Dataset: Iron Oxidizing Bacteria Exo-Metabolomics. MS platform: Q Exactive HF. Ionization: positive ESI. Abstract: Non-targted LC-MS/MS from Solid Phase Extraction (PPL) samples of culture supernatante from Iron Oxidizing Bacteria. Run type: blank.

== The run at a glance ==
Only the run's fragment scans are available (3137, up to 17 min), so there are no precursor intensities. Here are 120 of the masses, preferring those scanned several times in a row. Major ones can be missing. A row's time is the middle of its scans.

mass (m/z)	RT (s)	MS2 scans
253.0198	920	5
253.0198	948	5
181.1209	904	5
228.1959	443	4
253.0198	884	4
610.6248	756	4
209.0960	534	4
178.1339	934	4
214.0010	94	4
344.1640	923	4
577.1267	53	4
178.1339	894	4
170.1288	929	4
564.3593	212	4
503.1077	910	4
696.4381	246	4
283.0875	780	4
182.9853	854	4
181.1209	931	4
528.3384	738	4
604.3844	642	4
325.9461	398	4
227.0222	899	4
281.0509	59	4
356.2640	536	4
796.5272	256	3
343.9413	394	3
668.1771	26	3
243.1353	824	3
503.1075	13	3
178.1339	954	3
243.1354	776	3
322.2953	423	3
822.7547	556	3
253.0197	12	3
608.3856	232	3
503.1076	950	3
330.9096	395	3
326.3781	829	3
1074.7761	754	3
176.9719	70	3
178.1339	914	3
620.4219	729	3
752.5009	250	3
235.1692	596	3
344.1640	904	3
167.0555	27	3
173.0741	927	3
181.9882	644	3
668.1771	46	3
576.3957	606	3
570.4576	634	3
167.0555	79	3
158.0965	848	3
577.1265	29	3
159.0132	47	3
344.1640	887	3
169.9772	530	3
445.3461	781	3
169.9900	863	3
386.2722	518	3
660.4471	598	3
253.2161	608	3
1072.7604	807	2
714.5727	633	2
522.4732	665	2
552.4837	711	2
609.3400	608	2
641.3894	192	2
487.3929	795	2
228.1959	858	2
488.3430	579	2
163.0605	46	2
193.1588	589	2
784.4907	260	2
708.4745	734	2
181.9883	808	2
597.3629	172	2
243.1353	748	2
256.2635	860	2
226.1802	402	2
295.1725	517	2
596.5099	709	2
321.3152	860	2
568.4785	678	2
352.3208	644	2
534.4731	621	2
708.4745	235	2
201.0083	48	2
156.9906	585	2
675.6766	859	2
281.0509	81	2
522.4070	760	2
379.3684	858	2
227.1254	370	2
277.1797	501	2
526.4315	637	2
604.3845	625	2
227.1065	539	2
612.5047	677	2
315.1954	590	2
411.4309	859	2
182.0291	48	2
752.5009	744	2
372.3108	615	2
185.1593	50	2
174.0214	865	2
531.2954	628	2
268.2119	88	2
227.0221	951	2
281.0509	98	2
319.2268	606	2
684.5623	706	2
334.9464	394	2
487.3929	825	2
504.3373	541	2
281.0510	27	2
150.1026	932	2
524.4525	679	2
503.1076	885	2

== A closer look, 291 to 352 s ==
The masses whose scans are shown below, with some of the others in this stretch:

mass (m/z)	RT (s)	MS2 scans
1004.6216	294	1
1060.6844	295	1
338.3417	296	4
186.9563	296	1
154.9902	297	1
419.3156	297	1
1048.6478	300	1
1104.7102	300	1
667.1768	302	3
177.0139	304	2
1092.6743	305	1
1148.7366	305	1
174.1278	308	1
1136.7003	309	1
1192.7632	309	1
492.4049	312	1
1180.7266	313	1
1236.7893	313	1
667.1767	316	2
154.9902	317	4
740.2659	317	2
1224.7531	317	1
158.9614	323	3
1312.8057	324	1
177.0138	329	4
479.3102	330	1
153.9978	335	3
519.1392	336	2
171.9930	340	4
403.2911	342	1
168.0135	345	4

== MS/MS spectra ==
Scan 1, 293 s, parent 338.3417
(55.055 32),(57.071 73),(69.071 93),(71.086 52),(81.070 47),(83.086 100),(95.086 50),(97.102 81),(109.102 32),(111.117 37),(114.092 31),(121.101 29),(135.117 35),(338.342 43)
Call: Likely formula C22H43NO ([M+H]+, ion C22H44NO+). Estimated probability 0.94. Likely class: Fatty Acyls.
Annotated peaks: 55.055: C4H7+; 57.071: C4H9+; 69.071: C5H9+; 71.086: C5H11+; 81.070: C6H9+; 83.086: C6H11+; 95.086: C7H11+; 97.102: C7H13+; 109.102: C8H13+; 111.117: C8H15+; 114.092: C6H12NO+; 121.101: C9H13+; 135.117: C10H15+; 338.342: precursor

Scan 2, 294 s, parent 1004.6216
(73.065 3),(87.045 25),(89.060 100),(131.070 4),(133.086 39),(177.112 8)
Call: Likely OCCOCCOCCOCCOCCOCCOCCOCCOCCOCCOCCOCCOCCOCCOCCOCCOCCOCCOCCOCCOCCOCCO (C44H90O23, [M+NH4]+). Estimated probability 0.75.
Annotated peaks: 87.045: C4H7O2+; 89.060: C4H9O2+; 133.086: C6H13O3+; 177.112: C8H17O4+
Structure candidates for C44H90O23 [M+NH4]+, most likely first: OCCOCCOCCOCCOCCOCCOCCOCCOCCOCCOCCOCCOCCOCCOCCOCCOCCOCCOCCOCCOCCOCCO, p=75%; other, p=25%

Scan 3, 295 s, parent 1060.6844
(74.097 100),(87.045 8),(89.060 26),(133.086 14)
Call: Low-mass fragments fit 133.086 C6H13O3+, 89.060 C4H9O2+, 87.045 C4H7O2+, 74.097 C4H12N+.

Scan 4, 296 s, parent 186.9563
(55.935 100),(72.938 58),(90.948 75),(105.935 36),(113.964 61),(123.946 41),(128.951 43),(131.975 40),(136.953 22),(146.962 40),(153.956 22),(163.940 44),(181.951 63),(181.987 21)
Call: Likely inorganic or metal-containing ion. Estimated probability 0.80.

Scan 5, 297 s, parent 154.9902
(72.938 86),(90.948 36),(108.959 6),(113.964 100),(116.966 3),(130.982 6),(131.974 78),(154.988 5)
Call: Likely inorganic or metal-containing ion. Estimated probability 0.80.

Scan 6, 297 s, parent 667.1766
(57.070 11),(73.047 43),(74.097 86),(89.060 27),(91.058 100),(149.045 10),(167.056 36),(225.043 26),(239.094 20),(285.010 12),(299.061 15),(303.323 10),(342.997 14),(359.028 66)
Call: Likely siloxane background ion. Estimated probability 0.95.

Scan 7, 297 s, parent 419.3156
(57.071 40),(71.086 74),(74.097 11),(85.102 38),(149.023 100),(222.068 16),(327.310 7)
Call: Likely formula C26H42O4 ([M+H]+, ion C26H43O4+). Estimated probability 0.97. Likely class: Benzene and substituted derivatives.
Annotated peaks: 57.071: C4H9+; 71.086: C5H11+; 85.102: C6H13+; 149.023: C8H5O3+

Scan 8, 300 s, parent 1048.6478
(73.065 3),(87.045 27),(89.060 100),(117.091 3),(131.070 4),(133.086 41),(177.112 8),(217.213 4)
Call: Tentatively OCCOCCOCCOCCOCCOCCOCCOCCOCCOCCOCCOCCOCCOCCOCCOCCOCCOCCOCCOCCOCCOCCOCCO (C46H94O24, [M+NH4]+). Estimated probability 0.67.
Annotated peaks: 87.045: C4H7O2+; 89.060: C4H9O2+; 131.070: C6H11O3+; 133.086: C6H13O3+; 177.112: C8H17O4+
Structure candidates for C46H94O24 [M+NH4]+, most likely first: OCCOCCOCCOCCOCCOCCOCCOCCOCCOCCOCCOCCOCCOCCOCCOCCOCCOCCOCCOCCOCCOCCOCCO, p=67%; other, p=33%

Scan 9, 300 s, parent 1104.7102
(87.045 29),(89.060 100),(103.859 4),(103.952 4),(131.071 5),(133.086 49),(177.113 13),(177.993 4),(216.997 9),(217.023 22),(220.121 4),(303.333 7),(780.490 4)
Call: Ion formula probably C50H106NO24+. Estimated probability 0.54.
Annotated peaks: 87.045: C4H7O2+; 89.060: C4H9O2+; 131.071: C6H11O3+; 133.086: C6H13O3+; 177.113: C8H17O4+; 217.023: C7H7NO7+•

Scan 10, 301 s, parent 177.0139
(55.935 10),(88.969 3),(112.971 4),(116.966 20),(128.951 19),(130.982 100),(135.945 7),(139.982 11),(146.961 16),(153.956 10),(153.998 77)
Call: Likely inorganic or metal-containing ion. Estimated probability 0.80.

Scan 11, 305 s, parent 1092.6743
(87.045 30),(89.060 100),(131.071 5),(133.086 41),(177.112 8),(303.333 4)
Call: Likely OCCOCCOCCOCCOCCOCCOCCOCCOCCOCCOCCOCCOCCOCCOCCOCCOCCOCCOCCOCCOCCOCCOCCOCCO (C48H98O25, [M+NH4]+). Estimated probability 0.71.
Annotated peaks: 87.045: C4H7O2+; 89.060: C4H9O2+; 131.071: C6H11O3+; 133.086: C6H13O3+; 177.112: C8H17O4+
Structure candidates for C48H98O25 [M+NH4]+, most likely first: OCCOCCOCCOCCOCCOCCOCCOCCOCCOCCOCCOCCOCCOCCOCCOCCOCCOCCOCCOCCOCCOCCOCCOCCO, p=71%; other, p=29%

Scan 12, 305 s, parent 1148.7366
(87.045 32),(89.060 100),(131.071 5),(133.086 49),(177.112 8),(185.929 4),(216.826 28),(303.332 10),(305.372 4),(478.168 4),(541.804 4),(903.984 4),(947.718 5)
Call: Low-mass fragments fit 133.086 C6H13O3+, 131.071 C6H11O3+, 89.060 C4H9O2+, 87.045 C4H7O2+.

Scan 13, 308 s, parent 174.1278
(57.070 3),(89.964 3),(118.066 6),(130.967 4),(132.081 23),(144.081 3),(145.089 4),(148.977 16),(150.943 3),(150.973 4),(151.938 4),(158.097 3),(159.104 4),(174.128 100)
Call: Tentatively 2,2,4-Trimethyl-1,2-dihydroquinoline, CC1=CC(C)(C)Nc2ccccc21 or a related isomer (C12H15N, [M+H]+). Estimated probability 0.66.
Annotated peaks: 57.070: C4H9+ (loss of C8H7N); 118.066: C8H8N+ (loss of C4H8); 132.081: C9H10N+ (loss of C3H6); 144.081: C10H10N+ (loss of C2H6); 145.089: C10H11N+•; 158.097: C11H12N+ (loss of CH4); 159.104: C11H13N+•; 174.128: precursor
Structure candidates for C12H15N [M+H]+, most likely first: 2,2,4-Trimethyl-1,2-dihydroquinoline, CC1=CC(C)(C)Nc2ccccc21, p=38%; other, p=62%

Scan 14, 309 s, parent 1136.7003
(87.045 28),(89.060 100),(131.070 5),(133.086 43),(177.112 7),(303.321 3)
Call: Tentatively OCCOCCOCCOCCOCCOCCOCCOCCOCCOCCOCCOCCOCCOCCOCCOCCOCCOCCOCCOCCOCCOCCOCCOCCOCCO (C50H102O26, [M+NH4]+). Estimated probability 0.67.
Annotated peaks: 87.045: C4H7O2+; 89.060: C4H9O2+; 131.070: C6H11O3+; 133.086: C6H13O3+; 177.112: C8H17O4+
Structure candidates for C50H102O26 [M+NH4]+, most likely first: OCCOCCOCCOCCOCCOCCOCCOCCOCCOCCOCCOCCOCCOCCOCCOCCOCCOCCOCCOCCOCCOCCOCCOCCOCCO, p=67%; other, p=33%

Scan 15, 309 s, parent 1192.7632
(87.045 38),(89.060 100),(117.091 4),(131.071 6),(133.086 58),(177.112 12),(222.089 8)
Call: Low-mass fragments fit 133.086 C6H13O3+, 131.071 C6H11O3+, 89.060 C4H9O2+, 87.045 C4H7O2+.

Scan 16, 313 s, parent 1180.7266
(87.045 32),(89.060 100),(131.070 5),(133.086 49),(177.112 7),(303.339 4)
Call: Tentatively OCCOCCOCCOCCOCCOCCOCCOCCOCCOCCOCCOCCOCCOCCOCCOCCOCCOCCOCCOCCOCCOCCOCCOCCOCCOCCO (C52H106O27, [M+NH4]+). Estimated probability 0.56.
Annotated peaks: 87.045: C4H7O2+; 89.060: C4H9O2+; 131.070: C6H11O3+; 133.086: C6H13O3+; 177.112: C8H17O4+
Structure candidates for C52H106O27 [M+NH4]+, most likely first: OCCOCCOCCOCCOCCOCCOCCOCCOCCOCCOCCOCCOCCOCCOCCOCCOCCOCCOCCOCCOCCOCCOCCOCCOCCOCCO, p=56%; other, p=44%

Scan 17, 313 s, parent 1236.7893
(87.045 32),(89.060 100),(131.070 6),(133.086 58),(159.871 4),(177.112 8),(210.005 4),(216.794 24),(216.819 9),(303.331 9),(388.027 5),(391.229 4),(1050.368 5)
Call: Low-mass fragments fit 133.086 C6H13O3+, 131.070 C6H11O3+, 89.060 C4H9O2+, 87.045 C4H7O2+.

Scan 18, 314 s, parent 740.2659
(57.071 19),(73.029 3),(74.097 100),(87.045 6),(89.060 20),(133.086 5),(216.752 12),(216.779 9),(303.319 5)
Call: Low-mass fragments fit 133.086 C6H13O3+, 89.060 C4H9O2+, 87.045 C4H7O2+, 74.097 C4H12N+, 57.071 C4H9+. Tentative formulas, best first: C27H52NO18P2+, score 0.22; C32H48NNaO15P+, score 0.19.

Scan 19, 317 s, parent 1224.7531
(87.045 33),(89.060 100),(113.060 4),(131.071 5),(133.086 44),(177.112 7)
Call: Likely formula C54H110O28 ([M+NH4]+, ion C54H114NO28+). Estimated probability 0.76.
Annotated peaks: 87.045: C4H7O2+; 89.060: C4H9O2+; 113.060: C6H9O2+; 131.071: C6H11O3+; 133.086: C6H13O3+; 177.112: C8H17O4+
Structure candidates for C54H110O28 [M+NH4]+, most likely first: heptacosaethylene glycol, OCCOCCOCCOCCOCCOCCOCCOCCOCCOCCOCCOCCOCCOCCOCCOCCOCCOCCOCCOCCOCCOCCOCCOCCOCCOCCOCCO, p=43%; other, p=57%

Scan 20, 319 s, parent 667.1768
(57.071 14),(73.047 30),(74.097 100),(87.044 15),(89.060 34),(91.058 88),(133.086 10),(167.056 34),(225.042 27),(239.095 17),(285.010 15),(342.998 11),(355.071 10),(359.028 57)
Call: Likely siloxane background ion. This scan alone may not settle the call. Estimated probability 0.93.

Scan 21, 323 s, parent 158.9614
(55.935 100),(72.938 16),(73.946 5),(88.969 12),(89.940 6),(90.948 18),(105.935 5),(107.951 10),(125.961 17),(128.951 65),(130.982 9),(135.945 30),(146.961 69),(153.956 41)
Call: Likely salt cluster ion. Estimated probability 0.80.

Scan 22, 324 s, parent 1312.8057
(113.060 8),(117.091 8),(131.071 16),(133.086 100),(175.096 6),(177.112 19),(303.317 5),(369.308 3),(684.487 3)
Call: Likely formula C58H118O30 ([M+NH4]+, ion C58H122NO30+). Estimated probability 0.80.
Annotated peaks: 113.060: C6H9O2+; 117.091: C6H13O2+; 131.071: C6H11O3+; 133.086: C6H13O3+; 175.096: C8H15O4+; 177.112: C8H17O4+
Structure candidates for C58H118O30 [M+NH4]+, most likely first: OCCOCCOCCOCCOCCOCCOCCOCCOCCOCCOCCOCCOCCOCCOCCOCCOCCOCCOCCOCCOCCOCCOCCOCCOCCOCCOCCOCCOCCO, p=46%; other, p=54%

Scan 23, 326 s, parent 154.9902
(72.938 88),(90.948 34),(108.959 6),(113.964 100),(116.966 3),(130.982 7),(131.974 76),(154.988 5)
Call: Likely inorganic or metal-containing ion. Estimated probability 0.80.

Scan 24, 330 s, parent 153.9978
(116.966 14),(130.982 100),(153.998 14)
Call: Likely inorganic or metal-containing ion. Estimated probability 0.80.

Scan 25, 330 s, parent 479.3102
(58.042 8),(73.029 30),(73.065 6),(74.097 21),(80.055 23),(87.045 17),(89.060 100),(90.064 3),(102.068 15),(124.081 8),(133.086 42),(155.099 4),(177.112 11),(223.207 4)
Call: Low-mass fragments fit 133.086 C6H13O3+, 89.060 C4H9O2+, 87.045 C4H7O2+, 74.097 C4H12N+, 73.065 C4H9O+, 73.029 C3H5O2+. Tentative formulas, best first: C26H43N2O6+, score 0.13.

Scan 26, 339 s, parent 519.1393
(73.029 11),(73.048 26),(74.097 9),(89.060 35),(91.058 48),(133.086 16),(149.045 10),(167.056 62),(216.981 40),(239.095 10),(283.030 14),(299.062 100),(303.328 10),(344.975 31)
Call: Likely siloxane background ion. Estimated probability 0.95.

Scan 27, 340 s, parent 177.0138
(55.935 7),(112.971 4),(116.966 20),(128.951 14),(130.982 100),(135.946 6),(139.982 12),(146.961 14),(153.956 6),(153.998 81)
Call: Likely inorganic or metal-containing ion. Estimated probability 0.80.

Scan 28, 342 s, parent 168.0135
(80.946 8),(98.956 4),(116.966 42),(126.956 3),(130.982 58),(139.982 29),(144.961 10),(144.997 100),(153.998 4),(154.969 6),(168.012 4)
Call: Likely inorganic or metal-containing ion. Estimated probability 0.80.

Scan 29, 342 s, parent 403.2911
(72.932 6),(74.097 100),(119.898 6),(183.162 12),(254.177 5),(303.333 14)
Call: Low-mass fragments fit 74.097 C4H12N+. Tentative formulas, best first: C19H39N4O5+, score 0.12.

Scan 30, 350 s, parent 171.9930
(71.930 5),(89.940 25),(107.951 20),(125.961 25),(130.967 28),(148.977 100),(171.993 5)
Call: Likely inorganic or metal-containing ion. Estimated probability 0.80.

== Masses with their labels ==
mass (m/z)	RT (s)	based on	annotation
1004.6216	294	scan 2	likely OCCOCCOCCOCCOCCOCCOCCOCCOCCOCCOCCOCCOCCOCCOCCOCCOCCOCCOCCOCCOCCOCCO, C44H90O23 [M+NH4]+, usually a lab contaminant
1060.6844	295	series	likely an ethoxylated polymer, in a series 44.026 Da apart in neutral mass
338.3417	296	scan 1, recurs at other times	probably C22H43NO [M+H]+ (perhaps background, or a peak's tail)
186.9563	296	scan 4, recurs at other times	probably an inorganic or metal-containing ion (perhaps background, or a peak's tail)
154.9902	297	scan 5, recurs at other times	probably an inorganic or metal-containing ion (perhaps background, or a peak's tail)
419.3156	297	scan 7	probably C26H42O4 [M+H]+
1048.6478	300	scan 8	tentatively OCCOCCOCCOCCOCCOCCOCCOCCOCCOCCOCCOCCOCCOCCOCCOCCOCCOCCOCCOCCOCCOCCOCCO, C46H94O24 [M+NH4]+, usually a lab contaminant
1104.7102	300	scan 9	tentatively C50H106NO24+, in a PEG-type series, so probably a contaminant
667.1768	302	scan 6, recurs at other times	probably a siloxane background ion (perhaps background, or a peak's tail)
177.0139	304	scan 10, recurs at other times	probably an inorganic or metal-containing ion (perhaps background, or a peak's tail)
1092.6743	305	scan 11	likely OCCOCCOCCOCCOCCOCCOCCOCCOCCOCCOCCOCCOCCOCCOCCOCCOCCOCCOCCOCCOCCOCCOCCOCCO, C48H98O25 [M+NH4]+, usually a lab contaminant
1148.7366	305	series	likely an ethoxylated polymer, in a series 44.026 Da apart in neutral mass
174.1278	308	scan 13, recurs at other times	tentatively 2,2,4-Trimethyl-1,2-dihydroquinoline or an isomer, C12H15N [M+H]+, usually a lab contaminant (perhaps background, or a peak's tail)
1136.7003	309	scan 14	tentatively OCCOCCOCCOCCOCCOCCOCCOCCOCCOCCOCCOCCOCCOCCOCCOCCOCCOCCOCCOCCOCCOCCOCCOCCOCCO, C50H102O26 [M+NH4]+, usually a lab contaminant
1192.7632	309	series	likely an ethoxylated polymer, in a series 44.026 Da apart in neutral mass
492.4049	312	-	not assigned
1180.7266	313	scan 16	tentatively OCCOCCOCCOCCOCCOCCOCCOCCOCCOCCOCCOCCOCCOCCOCCOCCOCCOCCOCCOCCOCCOCCOCCOCCOCCOCCO, C52H106O27 [M+NH4]+, usually a lab contaminant
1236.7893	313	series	likely an ethoxylated polymer, in a series 44.026 Da apart in neutral mass
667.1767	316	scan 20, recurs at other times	probably a siloxane background ion (perhaps background, or a peak's tail)
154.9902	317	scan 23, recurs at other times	probably an inorganic or metal-containing ion (perhaps background, or a peak's tail)
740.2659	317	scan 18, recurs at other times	not assigned (perhaps background, or a peak's tail)
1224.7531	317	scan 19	probably C54H110O28 [M+NH4]+, in a PEG-type series, so probably a contaminant
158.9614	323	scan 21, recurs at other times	probably a salt cluster ion (perhaps background, or a peak's tail)
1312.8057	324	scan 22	probably C58H118O30 [M+NH4]+
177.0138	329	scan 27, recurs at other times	probably an inorganic or metal-containing ion (perhaps background, or a peak's tail)
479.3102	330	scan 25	not assigned
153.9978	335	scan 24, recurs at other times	probably an inorganic or metal-containing ion (perhaps background, or a peak's tail)
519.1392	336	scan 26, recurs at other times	probably a siloxane background ion (perhaps background, or a peak's tail)
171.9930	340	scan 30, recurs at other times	probably an inorganic or metal-containing ion (perhaps background, or a peak's tail)
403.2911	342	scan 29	not assigned
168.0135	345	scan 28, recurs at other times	probably an inorganic or metal-containing ion (perhaps background, or a peak's tail)